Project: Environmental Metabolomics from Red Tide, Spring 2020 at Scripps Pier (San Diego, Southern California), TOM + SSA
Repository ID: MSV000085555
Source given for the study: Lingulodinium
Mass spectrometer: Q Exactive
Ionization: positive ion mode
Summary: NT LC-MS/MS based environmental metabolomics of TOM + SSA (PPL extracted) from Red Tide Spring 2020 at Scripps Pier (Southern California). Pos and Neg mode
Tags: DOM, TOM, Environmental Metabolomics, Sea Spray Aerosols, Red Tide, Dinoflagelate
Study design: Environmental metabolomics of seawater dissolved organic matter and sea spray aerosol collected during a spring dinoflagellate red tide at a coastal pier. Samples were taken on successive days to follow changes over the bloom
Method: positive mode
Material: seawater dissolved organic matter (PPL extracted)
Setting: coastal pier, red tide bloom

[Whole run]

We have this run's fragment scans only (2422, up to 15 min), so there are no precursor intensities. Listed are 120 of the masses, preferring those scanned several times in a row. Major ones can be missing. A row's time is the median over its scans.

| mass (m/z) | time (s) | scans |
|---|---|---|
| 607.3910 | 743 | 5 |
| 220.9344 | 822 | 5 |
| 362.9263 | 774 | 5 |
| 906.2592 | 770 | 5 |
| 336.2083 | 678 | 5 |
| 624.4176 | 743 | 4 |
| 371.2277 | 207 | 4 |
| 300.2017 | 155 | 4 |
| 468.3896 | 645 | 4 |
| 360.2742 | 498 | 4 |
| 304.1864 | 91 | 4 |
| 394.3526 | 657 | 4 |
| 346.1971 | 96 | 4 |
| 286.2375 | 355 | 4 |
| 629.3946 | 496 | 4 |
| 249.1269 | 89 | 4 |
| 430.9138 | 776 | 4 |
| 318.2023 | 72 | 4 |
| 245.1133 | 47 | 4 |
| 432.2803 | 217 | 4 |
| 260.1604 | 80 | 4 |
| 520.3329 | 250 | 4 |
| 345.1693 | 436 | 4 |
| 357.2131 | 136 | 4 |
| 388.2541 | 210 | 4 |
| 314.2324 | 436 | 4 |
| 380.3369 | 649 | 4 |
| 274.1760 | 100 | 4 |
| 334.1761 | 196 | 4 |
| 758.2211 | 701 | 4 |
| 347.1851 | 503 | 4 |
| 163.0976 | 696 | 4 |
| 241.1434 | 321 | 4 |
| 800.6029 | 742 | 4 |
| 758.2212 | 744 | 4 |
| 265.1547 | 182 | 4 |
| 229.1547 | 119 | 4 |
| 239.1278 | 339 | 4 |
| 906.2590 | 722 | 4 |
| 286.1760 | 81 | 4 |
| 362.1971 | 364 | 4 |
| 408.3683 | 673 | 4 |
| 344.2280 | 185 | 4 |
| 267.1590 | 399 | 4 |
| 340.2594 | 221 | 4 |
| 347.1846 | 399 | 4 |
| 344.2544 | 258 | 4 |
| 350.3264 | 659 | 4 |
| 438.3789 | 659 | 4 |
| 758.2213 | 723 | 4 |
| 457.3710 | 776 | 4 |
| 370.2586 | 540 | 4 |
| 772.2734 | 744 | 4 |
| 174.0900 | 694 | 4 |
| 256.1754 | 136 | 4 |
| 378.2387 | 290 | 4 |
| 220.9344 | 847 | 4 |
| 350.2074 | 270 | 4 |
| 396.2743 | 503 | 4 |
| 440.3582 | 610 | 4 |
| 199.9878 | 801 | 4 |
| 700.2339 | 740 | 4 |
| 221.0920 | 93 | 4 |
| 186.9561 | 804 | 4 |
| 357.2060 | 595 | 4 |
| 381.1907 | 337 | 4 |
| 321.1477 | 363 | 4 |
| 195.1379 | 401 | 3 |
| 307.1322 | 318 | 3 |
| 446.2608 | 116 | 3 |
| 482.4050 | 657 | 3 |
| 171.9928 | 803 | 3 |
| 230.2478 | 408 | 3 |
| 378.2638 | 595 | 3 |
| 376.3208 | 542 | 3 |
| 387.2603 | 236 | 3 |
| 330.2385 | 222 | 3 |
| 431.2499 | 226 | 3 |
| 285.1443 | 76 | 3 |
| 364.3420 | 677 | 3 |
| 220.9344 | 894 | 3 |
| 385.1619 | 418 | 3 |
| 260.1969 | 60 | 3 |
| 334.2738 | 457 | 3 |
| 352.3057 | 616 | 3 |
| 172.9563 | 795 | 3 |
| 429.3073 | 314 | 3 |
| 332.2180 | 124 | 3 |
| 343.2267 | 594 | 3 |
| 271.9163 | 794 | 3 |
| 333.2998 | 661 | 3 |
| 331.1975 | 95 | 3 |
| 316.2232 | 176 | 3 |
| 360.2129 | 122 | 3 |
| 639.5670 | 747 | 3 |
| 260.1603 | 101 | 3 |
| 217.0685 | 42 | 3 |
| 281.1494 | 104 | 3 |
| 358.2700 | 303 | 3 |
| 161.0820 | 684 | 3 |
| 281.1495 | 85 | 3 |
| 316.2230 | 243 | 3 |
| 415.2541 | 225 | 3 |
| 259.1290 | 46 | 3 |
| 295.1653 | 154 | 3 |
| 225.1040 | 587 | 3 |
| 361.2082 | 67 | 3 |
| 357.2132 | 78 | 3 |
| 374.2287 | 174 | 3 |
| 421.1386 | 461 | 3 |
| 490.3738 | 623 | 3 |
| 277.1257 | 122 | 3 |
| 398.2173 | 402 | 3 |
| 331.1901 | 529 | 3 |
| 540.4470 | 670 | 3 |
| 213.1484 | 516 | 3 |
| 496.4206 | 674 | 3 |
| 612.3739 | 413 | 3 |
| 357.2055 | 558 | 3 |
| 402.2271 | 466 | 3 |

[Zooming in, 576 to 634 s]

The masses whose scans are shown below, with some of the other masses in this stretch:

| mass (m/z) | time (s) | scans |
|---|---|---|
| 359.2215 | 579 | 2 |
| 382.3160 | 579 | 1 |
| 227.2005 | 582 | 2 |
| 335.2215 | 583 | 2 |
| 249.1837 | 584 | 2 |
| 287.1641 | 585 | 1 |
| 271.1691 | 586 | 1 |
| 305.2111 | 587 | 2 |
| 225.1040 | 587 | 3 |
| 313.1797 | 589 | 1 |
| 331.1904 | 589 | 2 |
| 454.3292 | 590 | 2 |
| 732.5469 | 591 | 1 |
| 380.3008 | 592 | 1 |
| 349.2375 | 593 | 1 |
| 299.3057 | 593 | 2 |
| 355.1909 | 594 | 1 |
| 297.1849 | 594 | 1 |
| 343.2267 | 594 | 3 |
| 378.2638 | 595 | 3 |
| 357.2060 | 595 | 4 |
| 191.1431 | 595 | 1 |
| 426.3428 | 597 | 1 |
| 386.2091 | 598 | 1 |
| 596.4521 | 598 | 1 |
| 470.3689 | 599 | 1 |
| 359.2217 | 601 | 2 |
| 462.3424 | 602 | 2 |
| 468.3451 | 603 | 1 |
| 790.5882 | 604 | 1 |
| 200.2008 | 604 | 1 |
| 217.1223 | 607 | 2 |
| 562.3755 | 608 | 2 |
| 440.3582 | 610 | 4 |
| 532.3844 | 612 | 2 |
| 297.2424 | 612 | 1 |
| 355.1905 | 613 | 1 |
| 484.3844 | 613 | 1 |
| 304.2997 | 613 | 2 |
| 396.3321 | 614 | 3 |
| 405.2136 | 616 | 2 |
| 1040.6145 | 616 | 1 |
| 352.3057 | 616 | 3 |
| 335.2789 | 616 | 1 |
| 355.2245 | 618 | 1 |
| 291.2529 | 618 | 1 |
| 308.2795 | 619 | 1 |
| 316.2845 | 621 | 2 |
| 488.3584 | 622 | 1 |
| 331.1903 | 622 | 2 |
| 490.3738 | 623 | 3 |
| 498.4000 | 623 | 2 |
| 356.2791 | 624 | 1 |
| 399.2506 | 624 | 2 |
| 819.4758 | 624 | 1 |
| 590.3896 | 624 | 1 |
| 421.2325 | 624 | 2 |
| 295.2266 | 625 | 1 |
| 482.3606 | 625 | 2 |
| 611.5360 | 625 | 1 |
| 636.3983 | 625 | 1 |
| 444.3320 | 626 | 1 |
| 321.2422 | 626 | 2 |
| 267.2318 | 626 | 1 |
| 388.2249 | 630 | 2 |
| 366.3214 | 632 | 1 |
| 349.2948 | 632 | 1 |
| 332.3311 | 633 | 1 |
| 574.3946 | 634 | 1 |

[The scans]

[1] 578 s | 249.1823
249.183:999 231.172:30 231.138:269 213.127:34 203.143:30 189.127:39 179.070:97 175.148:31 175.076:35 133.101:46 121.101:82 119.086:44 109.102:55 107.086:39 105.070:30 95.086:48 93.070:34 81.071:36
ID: Ion formula probably C14H26NaO2+.
Assigned peaks:
- 81.071: C6H9+
- 93.070: C7H9+
- 95.086: C7H11+
- 105.070: C8H9+
- 107.086: C8H11+
- 109.102: C8H13+
- 119.086: C9H11+
- 121.101: C9H13+
- 133.101: C10H13+
- 175.148: C13H19+
- 231.172: C14H24NaO+ (H2O lost)
- 249.183: C14H26NaO2+ (precursor)

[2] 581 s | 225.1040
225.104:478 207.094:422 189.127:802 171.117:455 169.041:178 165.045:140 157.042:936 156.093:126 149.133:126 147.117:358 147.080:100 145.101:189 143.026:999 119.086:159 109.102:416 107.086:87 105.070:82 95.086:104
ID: Likely formula C13H17ClO ([M+H]+, ion C13H18ClO+).
Assigned peaks:
- 95.086: C7H11+
- 105.070: C8H9+
- 107.086: C8H11+
- 109.102: C8H13+
- 119.086: C9H11+
- 143.026: C7H8ClO+ (C6H10 lost)
- 145.101: C11H13+ (C2H5ClO lost)
- 147.080: C10H11O+ (C3H7Cl lost)
- 147.117: C11H15+ (C2H3ClO lost)
- 149.133: C11H17+ (C2HClO lost)
- 157.042: C8H10ClO+ (C5H8 lost)
- 169.041: C9H10ClO+ (C4H8 lost)
- 171.117: C13H15+
- 189.127: C13H17O+ (HCl lost)
- 207.094: C13H16Cl+ (H2O lost)
- 225.104: C13H18ClO+ (precursor)

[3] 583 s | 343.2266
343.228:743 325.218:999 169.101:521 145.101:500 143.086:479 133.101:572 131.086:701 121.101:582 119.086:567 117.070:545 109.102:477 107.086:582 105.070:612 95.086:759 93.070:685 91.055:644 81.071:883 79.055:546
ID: The ion is C22H31O3+.
Assigned peaks:
- 79.055: C6H7+
- 81.071: C6H9+
- 91.055: C7H7+
- 93.070: C7H9+
- 95.086: C7H11+
- 105.070: C8H9+
- 107.086: C8H11+
- 109.102: C8H13+
- 117.070: C9H9+
- 119.086: C9H11+
- 121.101: C9H13+
- 131.086: C10H11+
- 133.101: C10H13+
- 143.086: C11H11+
- 145.101: C11H13+
- 169.101: C13H13+
- 343.228: C22H31O3+ (precursor)

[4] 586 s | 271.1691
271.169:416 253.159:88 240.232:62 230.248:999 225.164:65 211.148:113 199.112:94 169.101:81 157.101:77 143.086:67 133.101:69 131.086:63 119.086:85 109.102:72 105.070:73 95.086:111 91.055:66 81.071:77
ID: The ion is C18H23O2+. Much of the strong signal is not assigned to this ion.

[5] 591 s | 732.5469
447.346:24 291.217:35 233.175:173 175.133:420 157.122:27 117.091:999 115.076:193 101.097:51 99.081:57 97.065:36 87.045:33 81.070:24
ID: Tentatively PPG (12), CC(O)COC(C)COC(C)COC(C)COC(C)COC(C)COC(C)COC(C)COC(C)COC(C)COC(C)COC(C)CO (C36H74O13, [M+NH4]+). Likely class: Organooxygen compounds.
Assigned peaks:
- 99.081: C6H11O+
- 101.097: C6H13O+
- 115.076: C6H11O2+
- 117.091: C6H13O2+
- 175.133: C9H19O3+
- 233.175: C12H25O4+
Ranked candidates for C36H74O13 [M+NH4]+:
- 69% PPG (12), CC(O)COC(C)COC(C)COC(C)COC(C)COC(C)COC(C)COC(C)COC(C)COC(C)COC(C)COC(C)CO
- 5% OCCCOCCCOCCCOCCCOCCCOCCCOCCCOCCCOCCCOCCCOCCCOCCCO
- 26% something else

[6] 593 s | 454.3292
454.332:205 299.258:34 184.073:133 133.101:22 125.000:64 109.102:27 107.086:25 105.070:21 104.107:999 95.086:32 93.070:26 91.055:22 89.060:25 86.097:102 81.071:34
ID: Probably LPC O-14:0, C22H48NO6P, as [M+H]+.
Assigned peaks:
- 86.097: C5H12N+
- 104.107: C5H14NO+
- 125.000: C2H6O4P+
- 184.073: C5H15NO4P+
- 454.332: C22H49NO6P+ (precursor)

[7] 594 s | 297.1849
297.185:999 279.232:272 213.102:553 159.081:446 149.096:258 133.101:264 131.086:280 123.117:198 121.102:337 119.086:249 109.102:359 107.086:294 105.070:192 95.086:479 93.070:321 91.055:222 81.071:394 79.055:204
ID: The ion is C20H25O2+.
Assigned peaks:
- 79.055: C6H7+
- 81.071: C6H9+
- 91.055: C7H7+
- 93.070: C7H9+
- 95.086: C7H11+
- 105.070: C8H9+
- 107.086: C8H11+
- 109.102: C8H13+
- 119.086: C9H11+
- 121.102: C9H13+
- 123.117: C9H15+
- 131.086: C10H11+
- 133.101: C10H13+
- 149.096: C10H13O+
- 159.081: C11H11O+
- 297.185: C20H25O2+ (precursor)

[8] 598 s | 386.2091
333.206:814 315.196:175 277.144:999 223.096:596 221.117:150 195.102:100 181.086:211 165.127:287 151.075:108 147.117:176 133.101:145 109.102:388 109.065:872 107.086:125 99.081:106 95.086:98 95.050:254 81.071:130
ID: Candidate ion formulas, none certain: C19H33NO5P+, score 0.56. If right, neutral C19H32NO5P, [M+H]+. If C19H33NO5P+: assigned product ions: 165.127 C11H17O+, 151.075 C9H11O2+, 147.117 C11H15+, 133.101 C10H13+, 109.102 C8H13+, 109.065 C7H9O+, 107.086 C8H11+, 99.081 C6H11O+, 95.086 C7H11+, 95.050 C6H7O+, 81.071 C6H9+.

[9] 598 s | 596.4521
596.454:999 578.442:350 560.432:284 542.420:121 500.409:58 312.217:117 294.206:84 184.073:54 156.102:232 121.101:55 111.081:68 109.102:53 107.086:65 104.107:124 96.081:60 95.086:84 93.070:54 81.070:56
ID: The ion is C34H62NO7+. This scan alone may not settle the call.
Assigned peaks:
- 81.070: C6H9+
- 93.070: C7H9+
- 95.086: C7H11+
- 96.081: C6H10N+
- 104.107: C5H14NO+
- 107.086: C8H11+
- 109.102: C8H13+
- 111.081: C7H11O+
- 121.101: C9H13+
- 156.102: C8H14NO2+
- 294.206: C17H28NO3+
- 312.217: C17H30NO4+
- 500.409: C32H54NO3+
- 542.420: C34H56NO4+ (3 H2O lost)
- 560.432: C34H58NO5+ (2 H2O lost)
- 578.442: C34H60NO6+ (H2O lost)
- 596.454: C34H62NO7+ (precursor)

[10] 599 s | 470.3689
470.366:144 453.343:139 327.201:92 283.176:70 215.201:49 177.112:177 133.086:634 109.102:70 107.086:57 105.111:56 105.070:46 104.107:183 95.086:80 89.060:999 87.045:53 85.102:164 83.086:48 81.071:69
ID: Tentatively CCCCCCCCCOCCOCCOCCOCCOCCOCCOCCO (C23H48O8, [M+NH4]+). Likely class: Organooxygen compounds.
Assigned peaks:
- 81.071: C6H9+
- 83.086: C6H11+
- 85.102: C6H13+
- 87.045: C4H7O2+
- 89.060: C4H9O2+
- 95.086: C7H11+
- 105.070: C8H9+
- 107.086: C8H11+
- 109.102: C8H13+
- 133.086: C6H13O3+
- 177.112: C8H17O4+
- 215.201: C13H27O2+
- 283.176: C12H27O7+
- 327.201: C14H31O8+
- 453.343: C23H49O8+ (NH3 lost)
- 470.366: C23H52NO8+ (precursor)
Ranked candidates for C23H48O8 [M+NH4]+:
- 58% CCCCCCCCCOCCOCCOCCOCCOCCOCCOCCO
- 42% something else

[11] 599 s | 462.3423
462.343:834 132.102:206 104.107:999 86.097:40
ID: [M+H]+ of C24H47NO7; a weak lead is LDGCC 14:0, CCCCCCCCCCCCCC(=O)OCC(O)COC(OCC[N+](C)(C)C)C(=O)[O-] or something close to it.
Assigned peaks:
- 86.097: C5H12N+
- 104.107: C5H14NO+
- 132.102: C6H14NO2+
- 462.343: C24H48NO7+ (precursor)

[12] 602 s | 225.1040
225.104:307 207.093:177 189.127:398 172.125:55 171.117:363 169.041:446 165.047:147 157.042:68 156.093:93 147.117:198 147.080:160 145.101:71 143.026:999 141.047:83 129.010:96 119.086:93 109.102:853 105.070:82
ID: Likely formula C13H17ClO ([M+H]+, ion C13H18ClO+).
Assigned peaks:
- 105.070: C8H9+
- 109.102: C8H13+
- 119.086: C9H11+
- 129.010: C6H6ClO+ (C7H12 lost)
- 141.047: C8H10Cl+ (C5H8O lost)
- 143.026: C7H8ClO+ (C6H10 lost)
- 145.101: C11H13+ (C2H5ClO lost)
- 147.080: C10H11O+ (C3H7Cl lost)
- 147.117: C11H15+ (C2H3ClO lost)
- 157.042: C8H10ClO+ (C5H8 lost)
- 165.047: C10H10Cl+ (C3H8O lost)
- 169.041: C9H10ClO+ (C4H8 lost)
- 171.117: C13H15+
- 189.127: C13H17O+ (HCl lost)
- 207.093: C13H16Cl+ (H2O lost)
- 225.104: C13H18ClO+ (precursor)

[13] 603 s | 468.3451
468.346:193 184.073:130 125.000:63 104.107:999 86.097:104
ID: Probably LPC O-15:0, C23H50NO6P, as [M+H]+.
Assigned peaks:
- 86.097: C5H12N+
- 104.107: C5H14NO+
- 125.000: C2H6O4P+
- 184.073: C5H15NO4P+
- 468.346: C23H51NO6P+ (precursor)

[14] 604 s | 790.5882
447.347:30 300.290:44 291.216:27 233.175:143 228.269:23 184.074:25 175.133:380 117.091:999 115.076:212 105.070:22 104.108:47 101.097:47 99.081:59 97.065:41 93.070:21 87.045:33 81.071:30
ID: Likely CC(O)COC(C)COC(C)COC(C)COC(C)COC(C)COC(C)COC(C)COC(C)COC(C)COC(C)COC(C)COC(C)CO (C39H80O14, [M+NH4]+). Likely class: Organooxygen compounds.
Assigned peaks:
- 97.065: C6H9O+
- 99.081: C6H11O+
- 101.097: C6H13O+
- 115.076: C6H11O2+
- 117.091: C6H13O2+
- 175.133: C9H19O3+
- 233.175: C12H25O4+
- 300.290: C18H38NO2+
Ranked candidates for C39H80O14 [M+NH4]+:
- 75% CC(O)COC(C)COC(C)COC(C)COC(C)COC(C)COC(C)COC(C)COC(C)COC(C)COC(C)COC(C)COC(C)CO
- 25% something else

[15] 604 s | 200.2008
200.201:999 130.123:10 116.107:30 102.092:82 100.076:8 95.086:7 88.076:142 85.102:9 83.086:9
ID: [M+H]+ of C12H25NO; probably Dodecanamide, CCCCCCCCCCCC(N)=O or a near isomer. Likely class: Fatty Acyls.
Assigned peaks:
- 83.086: C6H11+
- 85.102: C6H13+
- 88.076: C4H10NO+
- 95.086: C7H11+
- 100.076: C5H10NO+
- 102.092: C5H12NO+ (C7H14 lost)
- 116.107: C6H14NO+ (C6H12 lost)
- 130.123: C7H16NO+ (C5H10 lost)
- 200.201: C12H26NO+ (precursor)

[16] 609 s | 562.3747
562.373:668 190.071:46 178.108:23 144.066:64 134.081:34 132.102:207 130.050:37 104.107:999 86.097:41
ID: [M+H]+ of C32H51NO7; a weak lead is LDGCC 22:6, CCC=CCC=CCC=CCC=CCC=CCC=CCCC(=O)OCC(O)COC(OCC[N+](C)(C)C)C(=O)[O-] or something close to it.
Assigned peaks:
- 86.097: C5H12N+
- 104.107: C5H14NO+
- 132.102: C6H14NO2+
- 144.066: C6H10NO3+
- 190.071: C7H12NO5+
- 562.373: C32H52NO7+ (precursor)

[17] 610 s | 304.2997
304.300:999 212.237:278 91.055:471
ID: [M]+ of C21H38N: Benzododecinium, CCCCCCCCCCCC[N+](C)(C)Cc1ccccc1, or an isomer much like it. Likely class: Benzene and substituted derivatives.
Assigned peaks:
- 91.055: C7H7+
- 212.237: C14H30N+ (C7H8 lost)
- 304.300: C21H38N+ (precursor)

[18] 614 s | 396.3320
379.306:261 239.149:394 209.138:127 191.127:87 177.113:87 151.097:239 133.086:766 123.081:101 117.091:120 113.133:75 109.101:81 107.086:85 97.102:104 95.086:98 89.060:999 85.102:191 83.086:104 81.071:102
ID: Ion formula probably C20H46NO6+. This spectrum alone may not be enough to confirm it.
Assigned peaks:
- 81.071: C6H9+
- 83.086: C6H11+
- 85.102: C6H13+
- 89.060: C4H9O2+
- 95.086: C7H11+
- 97.102: C7H13+
- 107.086: C8H11+
- 109.101: C8H13+
- 113.133: C8H17+
- 117.091: C6H13O2+
- 123.081: C8H11O+
- 133.086: C6H13O3+
- 151.097: C6H15O4+
- 177.113: C8H17O4+
- 191.127: C9H19O4+
- 209.138: C9H21O5+
- 239.149: C10H23O6+
- 379.306: C20H43O6+ (NH3 lost)
Ranked candidates for C20H42O6 [M+NH4]+:
- 10% 2-[2-[2-[2-(2-decoxyethoxy)ethoxy]ethoxy]ethoxy]ethanol, CCCCCCCCCCOCCOCCOCCOCCOCCO
- 90% something else

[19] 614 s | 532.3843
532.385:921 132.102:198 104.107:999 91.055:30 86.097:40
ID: Candidate ion formulas, none certain: C28H54NO8+, score 0.86. If C28H54NO8+: fragment formulas: 132.102 C6H14NO2+, 104.107 C5H14NO+.

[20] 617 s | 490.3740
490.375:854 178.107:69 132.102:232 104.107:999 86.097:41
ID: [M+H]+ of C26H51NO7; probably LDGCC 16:0, CCCCCCCCCCCCCCCC(=O)OCC(O)COC(OCC[N+](C)(C)C)C(=O)[O-] or a near isomer.
Assigned peaks:
- 86.097: C5H12N+
- 104.107: C5H14NO+
- 132.102: C6H14NO2+
- 178.107: C7H16NO4+
- 490.375: C26H52NO7+ (precursor)

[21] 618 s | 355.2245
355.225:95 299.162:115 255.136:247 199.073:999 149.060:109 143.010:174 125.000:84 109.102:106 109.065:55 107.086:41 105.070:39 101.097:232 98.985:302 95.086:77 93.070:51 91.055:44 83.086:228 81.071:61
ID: Likely formula C16H35O6P ([M+H]+, ion C16H36O6P+).
Assigned peaks:
- 81.071: C6H9+
- 83.086: C6H11+
- 91.055: C7H7+
- 93.070: C7H9+
- 95.086: C7H11+
- 98.985: H4O4P+
- 101.097: C6H13O+
- 107.086: C8H11+
- 109.065: C7H9O+
- 109.102: C8H13+
- 125.000: C2H6O4P+
- 143.010: C2H8O5P+
- 149.060: C9H9O2+
- 199.073: C6H16O5P+
- 255.136: C10H24O5P+
- 299.162: C12H28O6P+ (C4H8 lost)
- 355.225: C16H36O6P+ (precursor)
Ranked candidates for C16H35O6P [M+H]+:
- 21% CCCCOCCOP(=O)(OCCCC)OCCOCCCC (in silico)
- 79% something else

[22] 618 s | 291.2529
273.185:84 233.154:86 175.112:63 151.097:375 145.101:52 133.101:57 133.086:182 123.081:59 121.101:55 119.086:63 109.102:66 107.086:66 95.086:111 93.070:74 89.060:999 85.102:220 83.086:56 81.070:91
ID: Ion formula probably C16H35O4+. This scan alone may not settle the call.
Assigned peaks:
- 81.070: C6H9+
- 83.086: C6H11+
- 85.102: C6H13+
- 93.070: C7H9+
- 95.086: C7H11+
- 107.086: C8H11+
- 109.102: C8H13+
- 119.086: C9H11+
- 121.101: C9H13+
- 123.081: C8H11O+
- 133.101: C10H13+
- 151.097: C6H15O4+

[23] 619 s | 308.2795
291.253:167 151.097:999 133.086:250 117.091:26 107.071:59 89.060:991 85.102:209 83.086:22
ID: [M+NH4]+ of C16H34O4; a weak lead is 2-[2-(2-decoxyethoxy)ethoxy]ethanol, CCCCCCCCCCOCCOCCOCCO or something close to it. Likely class: Organooxygen compounds.
Assigned peaks:
- 85.102: C6H13+
- 107.071: C4H11O3+
- 151.097: C6H15O4+
- 291.253: C16H35O4+ (NH3 lost)

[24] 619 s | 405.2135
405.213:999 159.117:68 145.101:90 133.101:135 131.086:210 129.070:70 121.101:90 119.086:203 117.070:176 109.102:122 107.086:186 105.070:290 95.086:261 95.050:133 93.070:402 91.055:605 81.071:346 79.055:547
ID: Fragments with one fitting formula: 159.117 C12H15+, 145.101 C11H13+, 133.101 C10H13+, 131.086 C10H11+, 129.070 C10H9+, 121.101 C9H13+, 119.086 C9H11+, 117.070 C9H9+, 109.102 C8H13+, 107.086 C8H11+, 105.070 C8H9+, 95.086 C7H11+, 95.050 C6H7O+, 93.070 C7H9+, 91.055 C7H7+. Commonly read as 91.055 (benzyl or tropylium), though other structures fit.

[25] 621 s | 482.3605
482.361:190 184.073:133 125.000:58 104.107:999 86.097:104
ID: Probably LPC O-16:0, C24H52NO6P, as [M+H]+.
Assigned peaks:
- 86.097: C5H12N+
- 104.107: C5H14NO+
- 125.000: C2H6O4P+
- 184.073: C5H15NO4P+
- 482.361: C24H53NO6P+ (precursor)

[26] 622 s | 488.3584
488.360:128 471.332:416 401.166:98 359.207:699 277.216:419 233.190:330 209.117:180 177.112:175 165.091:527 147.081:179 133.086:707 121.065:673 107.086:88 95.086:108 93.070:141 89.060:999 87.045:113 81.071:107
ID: Likely CC(C)(C)CC(C)(C)c1ccc(OCCOCCOCCOCCOCCOCCO)cc1 (C26H46O7, [M+NH4]+). Likely class: Benzene and substituted derivatives.
Assigned peaks:
- 81.071: C6H9+
- 87.045: C4H7O2+
- 93.070: C7H9+
- 95.086: C7H11+
- 107.086: C8H11+
- 121.065: C8H9O+
- 147.081: C10H11O+
- 165.091: C10H13O2+
- 209.117: C12H17O3+
- 233.190: C16H25O+ (*CCOc1ccc(C(C)(C)CC(C)(C)C)cc1)
- 359.207: C18H31O7+ (*c1ccc(OCCOCCOCCOCCOCCOCCO)cc1)
- 471.332: C26H47O7+ (NH3 lost)
- 488.360: C26H50NO7+ (precursor)
Ranked candidates for C26H46O7 [M+NH4]+:
- 72% CC(C)(C)CC(C)(C)c1ccc(OCCOCCOCCOCCOCCOCCO)cc1
- 28% something else

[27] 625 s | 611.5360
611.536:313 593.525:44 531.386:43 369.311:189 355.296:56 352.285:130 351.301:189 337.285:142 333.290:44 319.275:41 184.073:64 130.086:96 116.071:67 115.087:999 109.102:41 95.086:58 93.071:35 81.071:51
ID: [M+H]+ of C36H70N2O5; a weak lead is 5-amino-2-(7-octadecanoyloxytridecanoylamino)pentanoic acid, CCCCCCCCCCCCCCCCCC(=O)OC(CCCCCC)CCCCCC(=O)NC(CCCN)C(=O)O or something close to it. Likely class: Carboxylic acids and derivatives.
Assigned peaks:
- 81.071: C6H9+
- 95.086: C7H11+
- 109.102: C8H13+
- 115.087: C5H11N2O+
- 116.071: C5H10NO2+
- 130.086: C6H12NO2+
- 319.275: C20H35N2O+
- 333.290: C21H37N2O+
- 337.285: C20H37N2O2+
- 351.301: C21H39N2O2+
- 352.285: C21H38NO3+
- 355.296: C20H39N2O3+
- 369.311: C21H41N2O3+
- 593.525: C36H69N2O4+ (H2O lost)
- 611.536: C36H71N2O5+ (precursor)

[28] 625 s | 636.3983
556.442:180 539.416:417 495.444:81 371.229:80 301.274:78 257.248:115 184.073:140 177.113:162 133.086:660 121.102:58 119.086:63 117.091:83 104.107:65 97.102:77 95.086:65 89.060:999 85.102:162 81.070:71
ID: [M+NH4]+ of C28H58O12S; a weak lead is CCCCCCCCCCCCOCCOCCOCCOCCOCCOCCOCCOCCOS(=O)(=O)O or something close to it. Likely class: Organic sulfuric acids and derivatives.
Assigned peaks:
- 81.070: C6H9+
- 85.102: C6H13+
- 89.060: C4H9O2+
- 95.086: C7H11+
- 97.102: C7H13+
- 117.091: C6H13O2+
- 119.086: C9H11+
- 121.102: C9H13+
- 133.086: C6H13O3+
- 177.113: C8H17O4+
- 257.248: C16H33O2+
- 301.274: C18H37O3+
- 371.229: C16H35O9+
- 539.416: C28H59O9+ (H3NO3S lost)

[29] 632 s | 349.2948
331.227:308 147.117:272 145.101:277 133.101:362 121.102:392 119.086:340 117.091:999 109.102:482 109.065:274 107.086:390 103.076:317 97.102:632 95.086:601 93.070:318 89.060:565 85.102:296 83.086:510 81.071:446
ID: Likely formula C19H40O5 ([M+H]+, ion C19H41O5+). Likely class: Organooxygen compounds.
Assigned peaks:
- 81.071: C6H9+
- 83.086: C6H11+
- 85.102: C6H13+
- 93.070: C7H9+
- 95.086: C7H11+
- 97.102: C7H13+
- 103.076: C5H11O2+
- 107.086: C8H11+
- 109.065: C7H9O+
- 109.102: C8H13+
- 117.091: C6H13O2+
- 119.086: C9H11+
- 121.102: C9H13+
- 133.101: C10H13+
- 145.101: C11H13+
- 147.117: C11H15+
Ranked candidates for C19H40O5 [M+H]+:
- 10% CCCCCCCCOCC(C)OCC(C)OCC(C)OCCO (in silico)
- 90% something else

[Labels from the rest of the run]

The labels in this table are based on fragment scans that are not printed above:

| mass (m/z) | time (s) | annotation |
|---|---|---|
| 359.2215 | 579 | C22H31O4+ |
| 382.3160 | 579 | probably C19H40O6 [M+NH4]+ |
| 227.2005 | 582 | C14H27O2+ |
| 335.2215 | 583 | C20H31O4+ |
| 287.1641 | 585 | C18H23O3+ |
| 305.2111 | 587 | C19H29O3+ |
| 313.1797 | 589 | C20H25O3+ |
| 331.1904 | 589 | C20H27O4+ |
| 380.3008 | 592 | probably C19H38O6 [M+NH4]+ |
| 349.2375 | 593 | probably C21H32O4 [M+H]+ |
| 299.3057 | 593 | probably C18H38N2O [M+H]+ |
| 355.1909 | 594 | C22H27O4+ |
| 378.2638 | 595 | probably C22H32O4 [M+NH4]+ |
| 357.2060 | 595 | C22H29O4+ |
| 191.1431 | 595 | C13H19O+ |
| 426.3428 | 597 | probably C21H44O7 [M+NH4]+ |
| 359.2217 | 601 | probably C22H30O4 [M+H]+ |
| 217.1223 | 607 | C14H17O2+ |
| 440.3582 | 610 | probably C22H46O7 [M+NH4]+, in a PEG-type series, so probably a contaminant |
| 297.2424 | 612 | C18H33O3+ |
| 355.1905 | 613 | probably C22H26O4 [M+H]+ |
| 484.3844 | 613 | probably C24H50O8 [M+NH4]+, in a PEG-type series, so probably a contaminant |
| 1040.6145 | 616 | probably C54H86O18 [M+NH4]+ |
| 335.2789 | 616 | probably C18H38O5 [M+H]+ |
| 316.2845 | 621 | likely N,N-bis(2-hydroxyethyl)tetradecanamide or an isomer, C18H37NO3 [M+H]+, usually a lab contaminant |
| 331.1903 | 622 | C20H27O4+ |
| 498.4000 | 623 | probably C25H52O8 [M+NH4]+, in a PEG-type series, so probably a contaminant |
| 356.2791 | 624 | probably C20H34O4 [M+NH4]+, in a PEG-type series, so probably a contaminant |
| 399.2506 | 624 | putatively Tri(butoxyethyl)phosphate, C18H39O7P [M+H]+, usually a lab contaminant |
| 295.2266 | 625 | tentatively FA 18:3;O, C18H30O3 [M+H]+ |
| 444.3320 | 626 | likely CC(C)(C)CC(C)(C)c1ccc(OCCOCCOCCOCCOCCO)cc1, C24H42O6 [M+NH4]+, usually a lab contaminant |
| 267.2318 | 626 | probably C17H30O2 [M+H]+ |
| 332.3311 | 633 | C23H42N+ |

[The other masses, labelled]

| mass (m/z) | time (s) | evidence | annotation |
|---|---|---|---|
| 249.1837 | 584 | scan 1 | tentatively C14H26NaO2+ |
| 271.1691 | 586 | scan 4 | probably C18H23O2+ (the spectrum may be mixed) |
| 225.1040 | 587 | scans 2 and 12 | probably C13H17ClO [M+H]+ |
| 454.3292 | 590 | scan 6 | likely LPC O-14:0, C22H48NO6P [M+H]+ |
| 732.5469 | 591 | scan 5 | tentatively PPG (12), C36H74O13 [M+NH4]+, usually a lab contaminant |
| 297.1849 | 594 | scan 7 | C20H25O2+ |
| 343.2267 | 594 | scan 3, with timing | probably [M+H-H2O]+ of the molecule that gives 378.2638 (C22H32O4) |
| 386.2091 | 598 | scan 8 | unknown |
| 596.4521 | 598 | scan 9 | probably C34H62NO7+ |
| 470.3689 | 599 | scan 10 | tentatively CCCCCCCCCOCCOCCOCCOCCOCCOCCOCCO, C23H48O8 [M+NH4]+, usually a lab contaminant |
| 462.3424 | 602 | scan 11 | tentatively LDGCC 14:0 or an isomer, C24H47NO7 [M+H]+ |
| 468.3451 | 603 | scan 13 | likely LPC O-15:0, C23H50NO6P [M+H]+ |
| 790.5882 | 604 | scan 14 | likely CC(O)COC(C)COC(C)COC(C)COC(C)COC(C)COC(C)COC(C)COC(C)COC(C)COC(C)COC(C)COC(C)CO, C39H80O14 [M+NH4]+, usually a lab contaminant |
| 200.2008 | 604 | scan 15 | likely Dodecanamide or an isomer, C12H25NO [M+H]+, usually a lab contaminant |
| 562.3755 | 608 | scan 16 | tentatively LDGCC 22:6 or an isomer, C32H51NO7 [M+H]+ |
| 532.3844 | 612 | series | likely an ethoxylated polymer, one of a series 44.026 Da apart in neutral mass |
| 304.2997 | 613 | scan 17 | Benzododecinium or an isomer, C21H38N [M]+, usually a lab contaminant |
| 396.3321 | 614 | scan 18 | tentatively C20H46NO6+, in a PEG-type series, so probably a contaminant |
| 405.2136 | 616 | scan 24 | unknown |
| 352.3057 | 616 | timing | probably [M+NH4]+ of the molecule that gives 335.2789 (C18H38O5) |
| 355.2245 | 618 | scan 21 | probably C16H35O6P [M+H]+ |
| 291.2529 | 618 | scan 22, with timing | probably [M+H]+ of the molecule that gives 308.2795 (tentatively 2-[2-(2-decoxyethoxy)ethoxy]ethanol or an isomer), usually a lab contaminant |
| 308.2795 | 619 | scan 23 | tentatively 2-[2-(2-decoxyethoxy)ethoxy]ethanol or an isomer, C16H34O4 [M+NH4]+, usually a lab contaminant |
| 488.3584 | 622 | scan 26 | likely CC(C)(C)CC(C)(C)c1ccc(OCCOCCOCCOCCOCCOCCO)cc1, C26H46O7 [M+NH4]+, usually a lab contaminant |
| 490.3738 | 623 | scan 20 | likely LDGCC 16:0 or an isomer, C26H51NO7 [M+H]+ |
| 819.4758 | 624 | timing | probably [2M+Na]+ of the molecule that gives 399.2506 (putatively Tri(butoxyethyl)phosphate), usually a lab contaminant |
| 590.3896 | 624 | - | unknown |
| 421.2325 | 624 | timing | probably [M+Na]+ of the molecule that gives 399.2506 (putatively Tri(butoxyethyl)phosphate), usually a lab contaminant |
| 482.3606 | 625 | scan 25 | likely LPC O-16:0, C24H52NO6P [M+H]+ |
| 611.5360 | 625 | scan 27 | tentatively 5-amino-2-(7-octadecanoyloxytridecanoylamino)pentanoic acid or an isomer, C36H70N2O5 [M+H]+ |
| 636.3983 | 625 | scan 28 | tentatively CCCCCCCCCCCCOCCOCCOCCOCCOCCOCCOCCOCCOS(=O)(=O)O or an isomer, C28H58O12S [M+NH4]+, usually a lab contaminant |
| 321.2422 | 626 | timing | probably [M+H-H2O]+ of the molecule that gives 356.2791 (C20H34O4), in a PEG-type series, so probably a contaminant |
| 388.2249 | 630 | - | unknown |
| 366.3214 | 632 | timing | probably [M+NH4]+ of the molecule that gives 349.2948 (C19H40O5) |
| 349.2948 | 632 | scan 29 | probably C19H40O5 [M+H]+ |
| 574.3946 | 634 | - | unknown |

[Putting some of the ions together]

- At 595 s, 2 masses probably come from one molecule, C22H32O4: 378.2638 [M+NH4]+ and 343.2267 [M+H-H2O]+.
- At 616 s, 2 masses probably come from one molecule, C18H38O5: 335.2789 [M+H]+ and 352.3057 [M+NH4]+.
- At 619 s, 2 masses probably come from one molecule, tentatively 2-[2-(2-decoxyethoxy)ethoxy]ethanol or an isomer (C16H34O4), usually a lab contaminant: 308.2795 [M+NH4]+ and 291.2529 [M+H]+.
- At 624 s, 2 masses probably come from one molecule, C20H34O4, in a PEG-type series, so probably a contaminant: 356.2791 [M+NH4]+ and 321.2422 [M+H-H2O]+.
- At 624 s, 3 masses probably come from one molecule, putatively Tri(butoxyethyl)phosphate (C18H39O7P), usually a lab contaminant: 399.2506 [M+H]+, 421.2325 [M+Na]+ and 819.4758 [2M+Na]+.
- At 632 s, 2 masses probably come from one molecule, C19H40O5: 349.2948 [M+H]+ and 366.3214 [M+NH4]+.